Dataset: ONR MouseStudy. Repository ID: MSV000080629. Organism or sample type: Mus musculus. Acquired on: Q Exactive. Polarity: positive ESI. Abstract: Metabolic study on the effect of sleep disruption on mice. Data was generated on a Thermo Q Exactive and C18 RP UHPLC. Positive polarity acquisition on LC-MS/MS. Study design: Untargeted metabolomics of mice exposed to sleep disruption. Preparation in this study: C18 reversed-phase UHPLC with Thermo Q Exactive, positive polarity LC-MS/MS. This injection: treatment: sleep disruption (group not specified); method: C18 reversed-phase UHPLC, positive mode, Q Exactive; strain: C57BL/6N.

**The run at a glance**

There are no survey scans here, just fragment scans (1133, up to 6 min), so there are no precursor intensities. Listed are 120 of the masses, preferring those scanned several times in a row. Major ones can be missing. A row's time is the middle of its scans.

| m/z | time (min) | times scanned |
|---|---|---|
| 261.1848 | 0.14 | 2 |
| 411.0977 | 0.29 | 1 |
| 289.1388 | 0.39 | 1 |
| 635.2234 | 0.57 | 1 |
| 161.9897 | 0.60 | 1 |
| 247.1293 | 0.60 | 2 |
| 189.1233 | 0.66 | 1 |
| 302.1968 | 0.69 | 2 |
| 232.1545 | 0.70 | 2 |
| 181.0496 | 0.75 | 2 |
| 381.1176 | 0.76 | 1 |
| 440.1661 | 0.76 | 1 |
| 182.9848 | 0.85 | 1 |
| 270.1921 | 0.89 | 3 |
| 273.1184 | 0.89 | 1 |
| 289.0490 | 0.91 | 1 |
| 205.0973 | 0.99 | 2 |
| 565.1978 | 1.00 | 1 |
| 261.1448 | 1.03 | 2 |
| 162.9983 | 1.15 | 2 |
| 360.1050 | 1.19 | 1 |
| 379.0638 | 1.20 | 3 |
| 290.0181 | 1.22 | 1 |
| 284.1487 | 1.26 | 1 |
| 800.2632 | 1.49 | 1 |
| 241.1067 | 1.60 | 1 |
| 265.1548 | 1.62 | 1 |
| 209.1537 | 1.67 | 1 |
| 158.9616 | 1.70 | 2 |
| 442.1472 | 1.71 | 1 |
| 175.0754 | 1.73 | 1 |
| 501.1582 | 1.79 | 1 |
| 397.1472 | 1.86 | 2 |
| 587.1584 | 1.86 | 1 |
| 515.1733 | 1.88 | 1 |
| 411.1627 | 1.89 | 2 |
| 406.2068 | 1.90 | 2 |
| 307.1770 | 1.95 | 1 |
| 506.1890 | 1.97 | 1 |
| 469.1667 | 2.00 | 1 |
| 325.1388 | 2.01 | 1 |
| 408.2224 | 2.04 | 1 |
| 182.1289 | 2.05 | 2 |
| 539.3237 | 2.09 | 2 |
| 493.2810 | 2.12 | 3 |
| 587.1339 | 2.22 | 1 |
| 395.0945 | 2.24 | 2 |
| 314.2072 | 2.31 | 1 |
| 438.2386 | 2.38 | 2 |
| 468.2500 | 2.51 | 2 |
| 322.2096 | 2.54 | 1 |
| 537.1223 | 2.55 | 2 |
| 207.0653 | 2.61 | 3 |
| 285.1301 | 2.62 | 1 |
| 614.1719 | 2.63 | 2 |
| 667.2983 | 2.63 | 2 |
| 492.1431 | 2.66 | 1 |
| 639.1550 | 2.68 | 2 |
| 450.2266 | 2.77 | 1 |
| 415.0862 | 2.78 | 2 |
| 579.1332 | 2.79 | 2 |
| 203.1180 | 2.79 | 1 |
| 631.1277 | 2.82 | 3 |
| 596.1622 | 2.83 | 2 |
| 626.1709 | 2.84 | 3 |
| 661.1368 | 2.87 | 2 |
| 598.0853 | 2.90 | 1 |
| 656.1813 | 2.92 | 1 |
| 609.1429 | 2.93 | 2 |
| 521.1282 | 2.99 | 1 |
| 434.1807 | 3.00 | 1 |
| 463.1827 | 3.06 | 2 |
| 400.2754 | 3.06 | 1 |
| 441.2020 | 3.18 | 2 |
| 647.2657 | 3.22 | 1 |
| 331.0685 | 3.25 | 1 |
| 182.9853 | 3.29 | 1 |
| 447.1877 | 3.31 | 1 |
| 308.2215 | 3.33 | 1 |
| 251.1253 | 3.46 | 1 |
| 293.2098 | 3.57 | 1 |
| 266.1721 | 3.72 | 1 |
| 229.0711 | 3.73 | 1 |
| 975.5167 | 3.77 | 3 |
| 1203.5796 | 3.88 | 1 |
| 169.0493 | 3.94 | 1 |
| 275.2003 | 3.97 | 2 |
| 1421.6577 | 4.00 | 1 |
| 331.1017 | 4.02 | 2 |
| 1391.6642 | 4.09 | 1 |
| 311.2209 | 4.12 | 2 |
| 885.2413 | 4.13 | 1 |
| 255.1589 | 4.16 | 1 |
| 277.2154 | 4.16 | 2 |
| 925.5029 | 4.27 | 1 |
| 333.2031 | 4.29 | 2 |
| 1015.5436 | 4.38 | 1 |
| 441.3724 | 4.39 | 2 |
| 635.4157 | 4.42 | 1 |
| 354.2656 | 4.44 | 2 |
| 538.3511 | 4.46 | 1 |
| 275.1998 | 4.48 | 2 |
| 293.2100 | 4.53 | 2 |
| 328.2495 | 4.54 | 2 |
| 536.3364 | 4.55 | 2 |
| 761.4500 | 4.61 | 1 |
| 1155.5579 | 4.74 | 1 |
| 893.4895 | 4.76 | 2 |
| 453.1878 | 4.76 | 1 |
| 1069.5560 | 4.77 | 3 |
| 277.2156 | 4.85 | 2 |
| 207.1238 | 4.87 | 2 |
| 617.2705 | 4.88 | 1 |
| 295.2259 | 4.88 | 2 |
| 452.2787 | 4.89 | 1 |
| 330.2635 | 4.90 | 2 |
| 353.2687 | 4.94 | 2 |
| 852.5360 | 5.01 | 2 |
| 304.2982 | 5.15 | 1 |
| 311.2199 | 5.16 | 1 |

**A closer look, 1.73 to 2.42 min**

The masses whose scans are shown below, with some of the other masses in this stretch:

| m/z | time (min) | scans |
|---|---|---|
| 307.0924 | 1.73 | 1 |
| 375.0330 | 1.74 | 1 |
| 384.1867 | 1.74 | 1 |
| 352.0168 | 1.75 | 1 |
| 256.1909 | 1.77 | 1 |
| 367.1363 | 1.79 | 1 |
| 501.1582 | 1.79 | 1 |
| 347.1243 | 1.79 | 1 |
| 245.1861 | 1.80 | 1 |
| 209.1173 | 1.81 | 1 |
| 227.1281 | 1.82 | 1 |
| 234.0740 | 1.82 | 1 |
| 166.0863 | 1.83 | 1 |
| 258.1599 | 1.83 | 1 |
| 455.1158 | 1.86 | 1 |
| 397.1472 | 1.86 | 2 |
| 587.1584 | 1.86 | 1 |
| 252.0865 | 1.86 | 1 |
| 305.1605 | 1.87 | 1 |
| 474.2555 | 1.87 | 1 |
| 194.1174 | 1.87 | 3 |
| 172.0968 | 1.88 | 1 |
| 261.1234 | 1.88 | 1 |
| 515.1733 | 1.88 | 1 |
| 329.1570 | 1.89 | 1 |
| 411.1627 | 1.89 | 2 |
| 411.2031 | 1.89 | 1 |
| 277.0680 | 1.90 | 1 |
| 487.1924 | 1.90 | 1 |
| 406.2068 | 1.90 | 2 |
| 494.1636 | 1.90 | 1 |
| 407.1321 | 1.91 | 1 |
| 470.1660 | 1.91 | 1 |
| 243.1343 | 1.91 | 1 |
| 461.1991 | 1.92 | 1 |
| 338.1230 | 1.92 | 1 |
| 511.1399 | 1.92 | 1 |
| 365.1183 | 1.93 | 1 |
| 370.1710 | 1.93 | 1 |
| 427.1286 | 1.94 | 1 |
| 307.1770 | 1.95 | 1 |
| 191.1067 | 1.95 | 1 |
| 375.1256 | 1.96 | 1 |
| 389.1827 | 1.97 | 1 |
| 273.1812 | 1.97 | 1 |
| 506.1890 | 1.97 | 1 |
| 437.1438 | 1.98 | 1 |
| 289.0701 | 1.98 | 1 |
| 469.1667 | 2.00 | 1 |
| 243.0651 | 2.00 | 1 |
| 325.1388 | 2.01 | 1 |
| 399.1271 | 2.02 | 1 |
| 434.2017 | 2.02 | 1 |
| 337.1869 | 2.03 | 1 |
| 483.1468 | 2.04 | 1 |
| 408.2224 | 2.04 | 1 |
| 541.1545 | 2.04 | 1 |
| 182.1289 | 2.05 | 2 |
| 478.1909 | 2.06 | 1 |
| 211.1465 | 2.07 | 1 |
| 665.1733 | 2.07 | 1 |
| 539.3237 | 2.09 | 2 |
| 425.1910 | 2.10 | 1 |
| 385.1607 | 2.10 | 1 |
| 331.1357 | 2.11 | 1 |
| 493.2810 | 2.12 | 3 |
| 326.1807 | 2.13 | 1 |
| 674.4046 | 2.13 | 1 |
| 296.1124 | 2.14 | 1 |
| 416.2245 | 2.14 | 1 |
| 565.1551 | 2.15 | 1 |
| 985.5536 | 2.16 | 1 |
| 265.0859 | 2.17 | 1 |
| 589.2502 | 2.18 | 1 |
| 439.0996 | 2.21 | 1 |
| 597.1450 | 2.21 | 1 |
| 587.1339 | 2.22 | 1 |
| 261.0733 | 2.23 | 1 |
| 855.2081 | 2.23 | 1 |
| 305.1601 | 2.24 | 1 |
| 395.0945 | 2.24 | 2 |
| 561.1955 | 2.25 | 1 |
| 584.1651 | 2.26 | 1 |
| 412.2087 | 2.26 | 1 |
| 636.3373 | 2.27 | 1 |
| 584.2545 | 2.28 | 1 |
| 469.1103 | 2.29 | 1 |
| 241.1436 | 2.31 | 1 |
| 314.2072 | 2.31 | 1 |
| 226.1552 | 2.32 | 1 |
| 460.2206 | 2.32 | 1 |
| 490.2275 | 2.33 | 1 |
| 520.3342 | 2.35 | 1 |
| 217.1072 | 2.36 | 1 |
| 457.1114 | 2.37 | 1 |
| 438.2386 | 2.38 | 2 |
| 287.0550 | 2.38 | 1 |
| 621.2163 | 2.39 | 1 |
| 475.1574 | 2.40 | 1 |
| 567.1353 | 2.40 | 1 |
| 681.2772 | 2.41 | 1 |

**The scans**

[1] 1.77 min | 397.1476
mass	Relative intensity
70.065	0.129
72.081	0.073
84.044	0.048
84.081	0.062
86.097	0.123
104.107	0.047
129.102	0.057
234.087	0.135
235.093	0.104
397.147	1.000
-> Neutral losses: C6H10O5 to 235.093. By mass alone: 86.097 C5H12N+, 84.081 C5H10N+, 84.044 C4H6NO+, 72.081 C4H10N+, 70.065 C4H8N+. Possible markers: 84.081 (lysine or pipecolate immonium), 84.044 (glutamate or glutamine fragment), 70.065 (proline immonium). No confident formula. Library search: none.

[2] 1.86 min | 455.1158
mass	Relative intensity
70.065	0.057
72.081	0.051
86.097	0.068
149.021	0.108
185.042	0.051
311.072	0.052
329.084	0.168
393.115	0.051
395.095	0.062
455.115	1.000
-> Neutral losses: C2H4O2 to 395.095. By mass alone: 86.097 C5H12N+, 72.081 C4H10N+, 70.065 C4H8N+. Possible markers: 86.097 (leucine or isoleucine immonium), 70.065 (proline immonium). No confident formula. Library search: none.

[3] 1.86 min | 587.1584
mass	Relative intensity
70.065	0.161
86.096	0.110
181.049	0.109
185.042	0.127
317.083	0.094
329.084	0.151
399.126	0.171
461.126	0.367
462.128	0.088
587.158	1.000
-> By mass alone: 86.096 C5H12N+, 70.065 C4H8N+. Possible markers: 86.096 (leucine or isoleucine immonium), 70.065 (proline immonium). No confident formula. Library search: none.

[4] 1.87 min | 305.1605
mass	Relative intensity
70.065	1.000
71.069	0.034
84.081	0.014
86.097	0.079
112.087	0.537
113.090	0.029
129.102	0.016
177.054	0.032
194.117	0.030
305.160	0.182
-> Assigned ions: 112.087 C5H10N3+, 70.065 C4H8N+. Best ion formula, uncertain: C15H21N4O3+. Confidence 0.54.
Candidates for C15H20N4O3 [M+H]+, with the chance of each:
- COc1cc(C=CC(=O)NC2CCCN2C(=N)N)ccc1O (in silico), p=0.13
- something else, p=0.87

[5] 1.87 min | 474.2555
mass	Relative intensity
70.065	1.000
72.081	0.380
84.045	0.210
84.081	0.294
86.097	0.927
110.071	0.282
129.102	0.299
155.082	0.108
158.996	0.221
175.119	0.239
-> C20H36N5O8+; most likely C20H35N5O8 as [M+H]+. No structure assigned. This scan alone may not settle the call. Confidence 0.90.

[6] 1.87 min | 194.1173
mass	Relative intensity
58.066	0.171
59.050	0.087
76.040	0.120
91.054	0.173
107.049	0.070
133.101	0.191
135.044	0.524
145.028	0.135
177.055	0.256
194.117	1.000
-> Neutral losses: C3H9N to 135.044. Fragment formulas: 135.044 C8H7O2+, 133.101 C10H13+, 91.054 C7H7+, 58.066 C3H8N+. Best ion formula, uncertain: C11H16NO2+. Confidence 0.79.
Candidates for C11H16NO2 [M]+, with the chance of each:
- (4-carboxyphenyl)methyl-trimethylazanium, C[N+](C)(C)Cc1ccc(C(=O)O)cc1, p=0.16
- something else, p=0.84

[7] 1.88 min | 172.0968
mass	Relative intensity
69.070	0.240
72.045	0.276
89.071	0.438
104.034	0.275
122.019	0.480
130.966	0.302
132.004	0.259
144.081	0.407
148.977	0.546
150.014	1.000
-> Neutral losses: C5H8 to 104.034. Assigned product ions: 104.034 C3H6NO3+, 72.045 C3H6NO+, 69.070 C5H9+. Best ion formula, uncertain: C8H14NO3+. Some main peaks are unassigned, so the spectrum may be mixed.

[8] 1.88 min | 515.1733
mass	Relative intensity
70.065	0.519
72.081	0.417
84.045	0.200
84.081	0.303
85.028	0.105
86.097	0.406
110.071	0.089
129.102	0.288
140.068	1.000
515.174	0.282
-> By mass alone: 86.097 C5H12N+, 84.081 C5H10N+, 84.045 C4H6NO+, 72.081 C4H10N+, 70.065 C4H8N+. Possible markers: 86.097 (leucine or isoleucine immonium), 84.081 (lysine or pipecolate immonium), 84.045 (glutamate or glutamine fragment). No confident formula. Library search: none.

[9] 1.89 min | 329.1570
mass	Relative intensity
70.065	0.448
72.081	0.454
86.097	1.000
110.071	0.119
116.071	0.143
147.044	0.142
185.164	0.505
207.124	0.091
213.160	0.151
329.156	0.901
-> By mass alone: 116.071 C5H10NO2+, 110.071 C5H8N3+, 86.097 C5H12N+, 72.081 C4H10N+, 70.065 C4H8N+. Possible markers: 86.097 (leucine or isoleucine immonium), 70.065 (proline immonium). Tentative formulas, best first: C12H21N6O5+, score 0.13. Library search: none.

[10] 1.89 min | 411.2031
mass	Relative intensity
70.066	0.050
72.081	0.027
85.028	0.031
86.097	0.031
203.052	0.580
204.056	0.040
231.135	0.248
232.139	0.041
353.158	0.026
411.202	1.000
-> By mass alone: 86.097 C5H12N+, 85.028 C4H5O2+, 70.066 C4H8N+. No confident formula. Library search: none.

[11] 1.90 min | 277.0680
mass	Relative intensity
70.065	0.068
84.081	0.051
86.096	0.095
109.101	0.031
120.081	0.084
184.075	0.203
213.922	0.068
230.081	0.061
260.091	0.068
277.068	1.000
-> By mass alone: 109.101 C8H13+, 86.096 C5H12N+, 84.081 C5H10N+, 70.065 C4H8N+. Possible markers: 84.081 (lysine or pipecolate immonium), 70.065 (proline immonium). No confident formula. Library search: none.

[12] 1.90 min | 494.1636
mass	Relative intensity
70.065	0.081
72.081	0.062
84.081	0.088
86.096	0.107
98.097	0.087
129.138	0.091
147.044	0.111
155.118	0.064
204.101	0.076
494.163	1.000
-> By mass alone: 129.138 C7H17N2+, 98.097 C6H12N+, 86.096 C5H12N+, 84.081 C5H10N+, 70.065 C4H8N+. Possible markers: 86.096 (leucine or isoleucine immonium), 84.081 (lysine or pipecolate immonium), 70.065 (proline immonium). No confident formula. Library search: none.

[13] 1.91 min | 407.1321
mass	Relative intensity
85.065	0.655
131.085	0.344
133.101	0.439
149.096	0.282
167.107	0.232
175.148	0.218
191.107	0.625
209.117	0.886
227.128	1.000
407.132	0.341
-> By mass alone: 133.101 C10H13+, 131.085 C10H11+. Tentative formulas, best first: C14H24N4O8P+, score 0.15. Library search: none.

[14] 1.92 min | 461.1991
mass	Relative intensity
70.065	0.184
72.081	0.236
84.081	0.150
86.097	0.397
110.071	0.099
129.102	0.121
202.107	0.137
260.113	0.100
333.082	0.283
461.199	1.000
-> By mass alone: 86.097 C5H12N+, 84.081 C5H10N+, 72.081 C4H10N+, 70.065 C4H8N+. Possible markers: 86.097 (leucine or isoleucine immonium), 84.081 (lysine or pipecolate immonium), 70.065 (proline immonium). No confident formula. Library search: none.

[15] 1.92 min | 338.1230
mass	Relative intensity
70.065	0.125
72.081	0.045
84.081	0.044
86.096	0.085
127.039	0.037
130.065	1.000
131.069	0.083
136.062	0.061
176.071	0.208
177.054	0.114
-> Neutral losses: C6H10O5 to 176.071. Fragments: 176.071 C10H10NO2+, 130.065 C9H8N+, 70.065 C4H8N+. Tentatively 1-DL-(Indole-3-acetyl)-myo-inositol, O=C(Cc1c[nH]c2ccccc12)OC1C(O)C(O)C(O)C(O)C1O or a related isomer (C16H19NO7, [M+H]+). Confidence 0.50.
Candidates for C16H19NO7 [M+H]+, with the chance of each:
- 1-DL-(Indole-3-acetyl)-myo-inositol, O=C(Cc1c[nH]c2ccccc12)OC1C(O)C(O)C(O)C(O)C1O, p=0.26
- Iaa-glucose, O=C(Cc1c[nH]c2ccccc12)OC1OC(CO)C(O)C(O)C1O, p=0.15
- something else, p=0.59

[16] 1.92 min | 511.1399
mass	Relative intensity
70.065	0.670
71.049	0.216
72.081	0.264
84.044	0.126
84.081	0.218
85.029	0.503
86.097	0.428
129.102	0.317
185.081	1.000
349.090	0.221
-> By mass alone: 86.097 C5H12N+, 85.029 C4H5O2+, 84.081 C5H10N+, 72.081 C4H10N+, 70.065 C4H8N+. Possible markers: 86.097 (leucine or isoleucine immonium), 84.081 (lysine or pipecolate immonium), 70.065 (proline immonium). No confident formula. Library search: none.

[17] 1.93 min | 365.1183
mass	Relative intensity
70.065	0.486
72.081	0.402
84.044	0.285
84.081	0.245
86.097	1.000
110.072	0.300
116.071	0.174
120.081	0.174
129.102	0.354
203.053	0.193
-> By mass alone: 86.097 C5H12N+, 84.081 C5H10N+, 84.044 C4H6NO+, 72.081 C4H10N+, 70.065 C4H8N+. Possible markers: 86.097 (leucine or isoleucine immonium), 84.081 (lysine or pipecolate immonium), 84.044 (glutamate or glutamine fragment). No confident formula. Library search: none.

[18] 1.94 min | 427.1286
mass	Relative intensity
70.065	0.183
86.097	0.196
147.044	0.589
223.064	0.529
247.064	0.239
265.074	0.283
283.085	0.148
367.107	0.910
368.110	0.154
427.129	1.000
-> Neutral losses: C2H4O2 to 367.107, C6H10O5 to 265.074, C6H12O6 to 247.064. By mass alone: 86.097 C5H12N+, 70.065 C4H8N+. Possible markers: 86.097 (leucine or isoleucine immonium), 70.065 (proline immonium). Tentative formulas, best first: C17H23N4O7S+, score 0.13. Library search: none.

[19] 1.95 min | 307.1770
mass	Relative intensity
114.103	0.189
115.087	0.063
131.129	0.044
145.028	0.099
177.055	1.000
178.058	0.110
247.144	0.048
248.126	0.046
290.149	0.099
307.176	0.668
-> Marker ions: 177.055 feruloyl acylium. Formula C15H22N4O3, ion [M+H]+. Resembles Feruloyl agmatine (COc1cc(C=CC(=O)NCCCCN=C(N)N)ccc1O) but not peak for peak; possibly an isomer. Class: Cinnamic acids and derivatives.

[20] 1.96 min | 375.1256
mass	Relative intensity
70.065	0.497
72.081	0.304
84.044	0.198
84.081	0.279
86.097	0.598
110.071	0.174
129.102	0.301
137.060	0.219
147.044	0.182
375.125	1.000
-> By mass alone: 86.097 C5H12N+, 84.081 C5H10N+, 84.044 C4H6NO+, 72.081 C4H10N+, 70.065 C4H8N+. Possible markers: 86.097 (leucine or isoleucine immonium), 84.081 (lysine or pipecolate immonium), 84.044 (glutamate or glutamine fragment). No confident formula. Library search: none.

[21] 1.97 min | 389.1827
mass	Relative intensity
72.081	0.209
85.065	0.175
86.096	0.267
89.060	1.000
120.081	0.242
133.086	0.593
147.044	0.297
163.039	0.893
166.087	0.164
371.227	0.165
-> By mass alone: 120.081 C8H10N+, 89.060 C4H9O2+, 86.096 C5H12N+, 72.081 C4H10N+. Possible markers: 120.081 (phenylalanine immonium), 89.060 (polyethylene glycol unit), 86.096 (leucine or isoleucine immonium). No confident formula. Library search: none.

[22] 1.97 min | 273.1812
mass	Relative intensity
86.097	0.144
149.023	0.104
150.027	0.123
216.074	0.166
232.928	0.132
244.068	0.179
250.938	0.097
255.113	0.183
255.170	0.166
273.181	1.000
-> Neutral losses: H2O to 255.170. Best ion formula, uncertain: C13H25N2O4+. This scan alone may not settle the call.

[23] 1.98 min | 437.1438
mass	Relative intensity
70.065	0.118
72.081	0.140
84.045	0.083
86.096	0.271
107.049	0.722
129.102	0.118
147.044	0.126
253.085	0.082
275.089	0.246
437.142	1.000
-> By mass alone: 129.102 C6H13N2O+, 86.096 C5H12N+, 84.045 C4H6NO+, 72.081 C4H10N+, 70.065 C4H8N+. Possible markers: 86.096 (leucine or isoleucine immonium), 70.065 (proline immonium). No confident formula. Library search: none.

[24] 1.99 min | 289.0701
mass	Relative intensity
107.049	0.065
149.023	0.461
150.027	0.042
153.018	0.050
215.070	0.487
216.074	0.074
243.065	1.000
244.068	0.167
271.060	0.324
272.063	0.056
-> Neutral losses: H2O to 271.060, CH2O2 to 243.065, C2H2O3 to 215.070. Peaks explained: 271.060 C15H11O5+, 243.065 C14H11O4+, 215.070 C13H11O3+, 153.018 C7H5O4+, 149.023 C8H5O3+, 107.049 C7H7O+. Tentatively Dihydrokaempferol, O=C1c2c(O)cc(O)cc2OC(c2ccc(O)cc2)C1O (C15H12O6, [M+H]+). Confidence 0.59. Likely class: Flavonoids.
Candidates for C15H12O6 [M+H]+, with the chance of each:
- Dihydrokaempferol, O=C1c2c(O)cc(O)cc2OC(c2ccc(O)cc2)C1O, p=0.59
- something else, p=0.41

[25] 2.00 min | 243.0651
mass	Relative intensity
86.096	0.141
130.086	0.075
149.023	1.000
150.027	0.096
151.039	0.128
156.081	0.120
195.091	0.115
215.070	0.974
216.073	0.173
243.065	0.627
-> Neutral losses: CO to 215.070. By mass alone: 86.096 C5H12N+. No confident formula. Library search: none.

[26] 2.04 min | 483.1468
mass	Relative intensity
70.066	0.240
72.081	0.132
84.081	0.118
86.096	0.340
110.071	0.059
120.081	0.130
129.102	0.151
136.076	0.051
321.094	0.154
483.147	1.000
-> Neutral losses: C6H10O5 to 321.094. By mass alone: 120.081 C8H10N+, 86.096 C5H12N+, 84.081 C5H10N+, 72.081 C4H10N+, 70.066 C4H8N+. Possible markers: 120.081 (phenylalanine immonium), 86.096 (leucine or isoleucine immonium), 84.081 (lysine or pipecolate immonium). No confident formula. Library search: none.

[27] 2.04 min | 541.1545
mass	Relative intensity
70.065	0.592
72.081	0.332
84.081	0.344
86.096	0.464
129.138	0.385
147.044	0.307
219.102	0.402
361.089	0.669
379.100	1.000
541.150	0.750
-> By mass alone: 129.138 C7H17N2+, 86.096 C5H12N+, 84.081 C5H10N+, 72.081 C4H10N+, 70.065 C4H8N+. Possible markers: 86.096 (leucine or isoleucine immonium), 84.081 (lysine or pipecolate immonium), 70.065 (proline immonium). Tentative formulas, best first: C19H26N8O9P+, score 0.13. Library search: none.

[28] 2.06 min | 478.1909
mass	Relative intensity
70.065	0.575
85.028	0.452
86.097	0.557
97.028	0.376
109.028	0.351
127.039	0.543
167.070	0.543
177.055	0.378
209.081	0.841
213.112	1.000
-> Best ion formula, uncertain: C20H32NO12+. This scan alone may not settle the call. Confidence 0.83.

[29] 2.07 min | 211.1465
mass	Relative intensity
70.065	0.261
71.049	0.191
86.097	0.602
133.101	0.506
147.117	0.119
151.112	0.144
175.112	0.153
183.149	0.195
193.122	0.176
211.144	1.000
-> By mass alone: 147.117 C11H15+, 133.101 C10H13+. No confident formula. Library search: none.

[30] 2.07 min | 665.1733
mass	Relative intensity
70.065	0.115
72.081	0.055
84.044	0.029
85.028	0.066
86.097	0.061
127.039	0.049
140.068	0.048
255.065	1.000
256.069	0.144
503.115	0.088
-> By mass alone: 86.097 C5H12N+, 85.028 C4H5O2+, 72.081 C4H10N+, 70.065 C4H8N+. No confident formula. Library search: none.

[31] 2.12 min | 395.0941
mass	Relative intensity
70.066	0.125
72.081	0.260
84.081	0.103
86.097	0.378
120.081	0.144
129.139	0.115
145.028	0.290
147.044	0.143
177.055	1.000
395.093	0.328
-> By mass alone: 129.139 C7H17N2+, 120.081 C8H10N+, 86.097 C5H12N+, 72.081 C4H10N+, 70.066 C4H8N+. Possible markers: 86.097 (leucine or isoleucine immonium). Tentative formulas, best first: C17H20ClN4O3S+, score 0.12. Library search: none.

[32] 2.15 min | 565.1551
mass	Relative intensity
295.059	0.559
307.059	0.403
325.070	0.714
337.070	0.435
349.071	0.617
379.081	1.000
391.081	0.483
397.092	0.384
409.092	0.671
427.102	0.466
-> Assigned ions: 427.102 C22H19O9+, 325.070 C18H13O6+, 295.059 C17H11O5+. Putatively Isoschaftoside (C26H28O14, [M+H]+): O=c1cc(-c2ccc(O)cc2)oc2c(C3OC(CO)C(O)C(O)C3O)c(O)c(C3OCC(O)C(O)C3O)c(O)c12. Belongs to Phenylpropanoids and polyketides / Flavonoids.

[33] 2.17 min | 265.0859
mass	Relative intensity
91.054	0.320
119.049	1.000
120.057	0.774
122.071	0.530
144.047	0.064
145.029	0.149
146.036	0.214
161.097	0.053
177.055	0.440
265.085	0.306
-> By mass alone: 122.071 C6H8N3+, 91.054 C7H7+. Possible markers: 91.054 (benzyl or tropylium). No confident formula. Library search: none.

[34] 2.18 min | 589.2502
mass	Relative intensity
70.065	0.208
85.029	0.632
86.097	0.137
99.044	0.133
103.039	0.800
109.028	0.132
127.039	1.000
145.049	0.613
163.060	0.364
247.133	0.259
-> By mass alone: 103.039 C4H7O3+, 86.097 C5H12N+, 85.029 C4H5O2+, 70.065 C4H8N+. Possible markers: 70.065 (proline immonium). No confident formula. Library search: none.

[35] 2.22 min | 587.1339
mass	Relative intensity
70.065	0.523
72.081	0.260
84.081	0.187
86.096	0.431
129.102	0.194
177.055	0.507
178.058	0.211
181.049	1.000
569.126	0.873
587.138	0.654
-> Elutes with scan 32, and together they fit one molecule, C26H28O14, as [M+H]+ there and [M+Na]+ here. Without that clue: Neutral losses: H2O to 569.126. By mass alone: 86.096 C5H12N+, 84.081 C5H10N+, 72.081 C4H10N+, 70.065 C4H8N+. Possible markers: 86.096 (leucine or isoleucine immonium), 84.081 (lysine or pipecolate immonium), 70.065 (proline immonium). Tentative formulas, best first: C23H27N2O16+, score 0.48. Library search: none.

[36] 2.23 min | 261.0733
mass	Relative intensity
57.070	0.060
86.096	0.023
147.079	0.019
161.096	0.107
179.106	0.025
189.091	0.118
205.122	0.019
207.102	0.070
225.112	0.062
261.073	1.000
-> By mass alone: 86.096 C5H12N+, 57.070 C4H9+. Possible markers: 86.096 (leucine or isoleucine immonium). No confident formula. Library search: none.

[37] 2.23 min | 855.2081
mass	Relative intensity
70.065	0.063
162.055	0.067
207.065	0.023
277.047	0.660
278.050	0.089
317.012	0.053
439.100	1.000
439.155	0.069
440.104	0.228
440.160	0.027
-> The ion is C42H40NaO18+. This scan alone may not settle the call. Confidence 0.92.

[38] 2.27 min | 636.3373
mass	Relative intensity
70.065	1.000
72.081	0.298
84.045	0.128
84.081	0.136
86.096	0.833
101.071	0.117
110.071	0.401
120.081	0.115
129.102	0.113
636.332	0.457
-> By mass alone: 86.096 C5H12N+, 84.081 C5H10N+, 84.045 C4H6NO+, 72.081 C4H10N+, 70.065 C4H8N+. Possible markers: 86.096 (leucine or isoleucine immonium), 70.065 (proline immonium). No confident formula. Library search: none.

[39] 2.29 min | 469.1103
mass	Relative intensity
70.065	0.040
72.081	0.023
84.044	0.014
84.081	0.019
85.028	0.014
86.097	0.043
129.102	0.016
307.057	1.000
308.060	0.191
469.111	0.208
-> Neutral losses: C6H10O5 to 307.057. Tentative formulas, best first: C19H21N2O12+, score 0.09. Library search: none.

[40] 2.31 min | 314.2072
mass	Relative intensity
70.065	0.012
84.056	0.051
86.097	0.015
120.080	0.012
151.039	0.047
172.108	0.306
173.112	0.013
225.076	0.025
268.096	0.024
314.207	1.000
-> Peaks explained: 172.108 C7H14N3O2+, 151.039 C8H7O3+, 86.097 C5H12N+, 84.056 C3H6N3+. C15H28N3O4+; most likely C15H27N3O4 as [M+H]+. No structure assigned. Confidence 0.82.
Candidates for C15H27N3O4 [M+H]+, with the chance of each:
- CC(C)=CCCC(C(=O)O)C1CN(CC(O)CCO)C(=N)N1, p=0.46
- something else, p=0.54

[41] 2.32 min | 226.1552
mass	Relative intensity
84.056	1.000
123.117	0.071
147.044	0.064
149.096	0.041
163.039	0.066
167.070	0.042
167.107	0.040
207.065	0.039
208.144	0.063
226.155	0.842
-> Assigned ions: 208.144 C11H18N3O+, 167.107 C10H15O2+, 149.096 C10H13O+, 123.117 C9H15+, 84.056 C3H6N3+. C11H20N3O2+; most likely C11H19N3O2 as [M+H]+. No structure assigned. Confidence 0.81.
Candidates for C11H19N3O2 [M+H]+, with the chance of each:
- CC(C)=CCCC(C(=O)O)C1CNC(N)=N1, p=0.18
- CC1CCCC(C2CNC(N)=N2)C(=O)OC1, p=0.05
- something else, p=0.77

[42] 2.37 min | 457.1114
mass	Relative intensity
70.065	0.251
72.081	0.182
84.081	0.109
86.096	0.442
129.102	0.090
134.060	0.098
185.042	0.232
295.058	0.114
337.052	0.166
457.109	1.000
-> Neutral losses: C6H10O5 to 295.058. By mass alone: 86.096 C5H12N+, 84.081 C5H10N+, 72.081 C4H10N+, 70.065 C4H8N+. Possible markers: 86.096 (leucine or isoleucine immonium), 84.081 (lysine or pipecolate immonium), 70.065 (proline immonium). No confident formula. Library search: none.

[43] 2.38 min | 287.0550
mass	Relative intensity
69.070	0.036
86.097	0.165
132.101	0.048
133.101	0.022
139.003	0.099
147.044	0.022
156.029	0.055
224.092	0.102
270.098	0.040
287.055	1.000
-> By mass alone: 86.097 C5H12N+, 69.070 C5H9+. Possible markers: 86.097 (leucine or isoleucine immonium). No confident formula. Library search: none.

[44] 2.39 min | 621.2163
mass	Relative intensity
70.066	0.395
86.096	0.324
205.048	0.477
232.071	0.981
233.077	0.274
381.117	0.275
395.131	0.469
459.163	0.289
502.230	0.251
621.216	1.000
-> Neutral losses: C6H10O5 to 459.163. By mass alone: 86.096 C5H12N+, 70.066 C4H8N+. Possible markers: 86.096 (leucine or isoleucine immonium), 70.066 (proline immonium). No confident formula. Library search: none.

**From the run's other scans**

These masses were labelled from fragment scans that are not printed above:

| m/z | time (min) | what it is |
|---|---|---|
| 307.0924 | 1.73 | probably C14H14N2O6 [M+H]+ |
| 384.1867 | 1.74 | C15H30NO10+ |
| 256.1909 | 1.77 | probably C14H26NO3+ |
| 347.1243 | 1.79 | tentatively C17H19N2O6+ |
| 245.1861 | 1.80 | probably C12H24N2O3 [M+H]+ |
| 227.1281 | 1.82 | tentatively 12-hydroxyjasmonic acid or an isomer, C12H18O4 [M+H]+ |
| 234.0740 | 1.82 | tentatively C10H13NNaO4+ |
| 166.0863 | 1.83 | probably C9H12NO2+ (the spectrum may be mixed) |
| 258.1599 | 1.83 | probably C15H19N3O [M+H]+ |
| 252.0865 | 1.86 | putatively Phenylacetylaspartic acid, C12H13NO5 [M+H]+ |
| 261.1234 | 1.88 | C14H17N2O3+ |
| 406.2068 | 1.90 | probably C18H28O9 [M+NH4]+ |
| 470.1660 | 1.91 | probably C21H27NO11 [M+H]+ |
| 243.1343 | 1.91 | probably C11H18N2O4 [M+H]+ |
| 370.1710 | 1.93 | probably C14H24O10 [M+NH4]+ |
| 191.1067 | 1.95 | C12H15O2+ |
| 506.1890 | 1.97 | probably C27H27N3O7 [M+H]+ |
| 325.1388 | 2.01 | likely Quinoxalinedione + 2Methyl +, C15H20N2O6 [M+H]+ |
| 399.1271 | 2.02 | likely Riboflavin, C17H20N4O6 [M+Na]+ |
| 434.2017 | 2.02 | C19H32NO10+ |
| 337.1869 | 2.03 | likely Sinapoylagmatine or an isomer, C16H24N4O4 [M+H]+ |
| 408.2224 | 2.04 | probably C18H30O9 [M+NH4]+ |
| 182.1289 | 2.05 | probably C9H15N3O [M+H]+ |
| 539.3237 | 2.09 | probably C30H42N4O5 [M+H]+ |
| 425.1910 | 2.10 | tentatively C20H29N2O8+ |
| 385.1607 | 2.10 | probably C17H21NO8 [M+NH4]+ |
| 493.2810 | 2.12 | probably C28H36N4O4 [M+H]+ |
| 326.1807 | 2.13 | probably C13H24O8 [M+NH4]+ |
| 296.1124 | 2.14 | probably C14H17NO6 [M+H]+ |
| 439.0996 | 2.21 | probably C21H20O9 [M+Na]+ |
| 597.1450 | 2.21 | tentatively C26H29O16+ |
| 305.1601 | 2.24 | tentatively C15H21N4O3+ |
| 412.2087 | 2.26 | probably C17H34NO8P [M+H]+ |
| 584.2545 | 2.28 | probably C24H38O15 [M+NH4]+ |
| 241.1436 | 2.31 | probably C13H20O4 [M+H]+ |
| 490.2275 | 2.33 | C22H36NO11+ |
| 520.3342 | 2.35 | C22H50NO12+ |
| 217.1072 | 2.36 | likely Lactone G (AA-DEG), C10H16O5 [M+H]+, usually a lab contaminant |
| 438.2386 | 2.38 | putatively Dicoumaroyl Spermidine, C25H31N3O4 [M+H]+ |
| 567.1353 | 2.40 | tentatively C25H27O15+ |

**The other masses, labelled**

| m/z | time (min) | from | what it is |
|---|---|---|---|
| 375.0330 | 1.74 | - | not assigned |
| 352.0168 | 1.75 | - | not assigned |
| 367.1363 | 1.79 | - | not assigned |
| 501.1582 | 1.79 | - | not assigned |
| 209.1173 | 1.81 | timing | probably [M+H-H2O]+ of the molecule that gives 227.1281 (tentatively 12-hydroxyjasmonic acid or an isomer) |
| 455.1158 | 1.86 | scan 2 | not assigned |
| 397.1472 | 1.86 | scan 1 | not assigned |
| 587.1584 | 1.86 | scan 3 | not assigned |
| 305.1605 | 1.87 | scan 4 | tentatively C15H21N4O3+ |
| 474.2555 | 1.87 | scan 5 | probably C20H35N5O8 [M+H]+ |
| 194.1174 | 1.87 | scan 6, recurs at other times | tentatively C11H16NO2+ (perhaps background, or a peak's tail) |
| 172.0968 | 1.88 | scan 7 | tentatively C8H14NO3+ (the spectrum may be mixed) |
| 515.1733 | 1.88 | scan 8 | not assigned |
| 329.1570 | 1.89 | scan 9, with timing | probably [M+Na]+ of the molecule that gives 307.1770 (tentatively Feruloyl agmatine or an isomer) |
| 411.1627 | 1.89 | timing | probably [M+Na]+ of the molecule that gives 406.2068 (C18H28O9) |
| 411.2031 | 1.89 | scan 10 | not assigned |
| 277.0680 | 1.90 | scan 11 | not assigned |
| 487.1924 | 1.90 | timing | probably [M+NH4]+ of the molecule that gives 470.1660 (C21H27NO11) |
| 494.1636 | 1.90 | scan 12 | not assigned |
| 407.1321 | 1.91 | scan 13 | not assigned |
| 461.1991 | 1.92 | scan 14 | not assigned |
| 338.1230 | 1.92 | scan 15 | tentatively 1-DL-(Indole-3-acetyl)-myo-inositol or an isomer, C16H19NO7 [M+H]+ |
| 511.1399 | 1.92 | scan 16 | not assigned |
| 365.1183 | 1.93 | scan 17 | not assigned |
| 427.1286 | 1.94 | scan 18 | not assigned |
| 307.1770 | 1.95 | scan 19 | tentatively Feruloyl agmatine or an isomer, C15H22N4O3 [M+H]+ |
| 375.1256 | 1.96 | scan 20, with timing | probably [M+Na]+ of the molecule that gives 370.1710 (C14H24O10) |
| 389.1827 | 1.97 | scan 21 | not assigned |
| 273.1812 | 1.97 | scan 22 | tentatively C13H25N2O4+ |
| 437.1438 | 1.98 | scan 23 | not assigned |
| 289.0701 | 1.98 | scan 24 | tentatively Dihydrokaempferol, C15H12O6 [M+H]+ |
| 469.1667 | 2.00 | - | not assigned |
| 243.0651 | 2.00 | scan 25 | not assigned |
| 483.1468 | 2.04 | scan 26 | not assigned |
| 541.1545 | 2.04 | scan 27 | not assigned |
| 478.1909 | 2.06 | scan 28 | tentatively C20H32NO12+ |
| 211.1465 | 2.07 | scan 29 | not assigned |
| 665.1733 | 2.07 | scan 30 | not assigned |
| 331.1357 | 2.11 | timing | probably [M+Na]+ of the molecule that gives 326.1807 (C13H24O8) |
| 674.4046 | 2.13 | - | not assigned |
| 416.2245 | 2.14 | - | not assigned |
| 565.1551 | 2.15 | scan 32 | putatively Isoschaftoside, C26H28O14 [M+H]+ |
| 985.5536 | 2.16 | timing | probably [2M+H]+ of the molecule that gives 493.2810 (C28H36N4O4) |
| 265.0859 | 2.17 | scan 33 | not assigned |
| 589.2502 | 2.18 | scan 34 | not assigned |
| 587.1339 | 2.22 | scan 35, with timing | probably [M+Na]+ of the molecule that gives 565.1551 (putatively Isoschaftoside) |
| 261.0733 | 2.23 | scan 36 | not assigned |
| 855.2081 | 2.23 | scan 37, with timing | probably [2M+Na]+ of the molecule that gives 439.0996 (C21H20O9) |
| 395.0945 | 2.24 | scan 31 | not assigned |
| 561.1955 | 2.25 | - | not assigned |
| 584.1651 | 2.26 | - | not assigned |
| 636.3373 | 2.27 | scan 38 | not assigned |
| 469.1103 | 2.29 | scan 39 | not assigned |
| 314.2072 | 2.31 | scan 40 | probably C15H27N3O4 [M+H]+ |
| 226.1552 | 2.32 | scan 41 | probably C11H19N3O2 [M+H]+ |
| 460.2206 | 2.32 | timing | probably [M+Na]+ of the molecule that gives 438.2386 (putatively Dicoumaroyl Spermidine) |
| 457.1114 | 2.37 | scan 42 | not assigned |
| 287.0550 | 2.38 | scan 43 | not assigned |
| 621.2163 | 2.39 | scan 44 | not assigned |
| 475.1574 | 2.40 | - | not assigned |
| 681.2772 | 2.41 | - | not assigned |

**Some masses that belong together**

- At 1.82 min, 2 masses probably come from one molecule, tentatively 12-hydroxyjasmonic acid or an isomer (C12H18O4): 227.1281 [M+H]+ and 209.1173 [M+H-H2O]+.
- At 1.90 min, 2 masses probably come from one molecule, C18H28O9: 406.2068 [M+NH4]+ and 411.1627 [M+Na]+.
- At 1.91 min, 2 masses probably come from one molecule, C21H27NO11: 470.1660 [M+H]+ and 487.1924 [M+NH4]+.
- At 1.93 min, 2 masses probably come from one molecule, C14H24O10: 370.1710 [M+NH4]+ and 375.1256 [M+Na]+.
- At 1.95 min, 2 masses probably come from one molecule, tentatively Feruloyl agmatine or an isomer (C15H22N4O3): 307.1770 [M+H]+ and 329.1570 [M+Na]+.
- At 2.12 min, 2 masses probably come from one molecule, C28H36N4O4: 493.2810 [M+H]+ and 985.5536 [2M+H]+.
- At 2.13 min, 2 masses probably come from one molecule, C13H24O8: 326.1807 [M+NH4]+ and 331.1357 [M+Na]+.
- At 2.15 min, 2 masses probably come from one molecule, putatively Isoschaftoside (C26H28O14): 565.1551 [M+H]+ and 587.1339 [M+Na]+.
- At 2.21 min, 2 masses probably come from one molecule, C21H20O9: 439.0996 [M+Na]+ and 855.2081 [2M+Na]+.
- At 2.38 min, 2 masses probably come from one molecule, putatively Dicoumaroyl Spermidine (C25H31N3O4): 438.2386 [M+H]+ and 460.2206 [M+Na]+.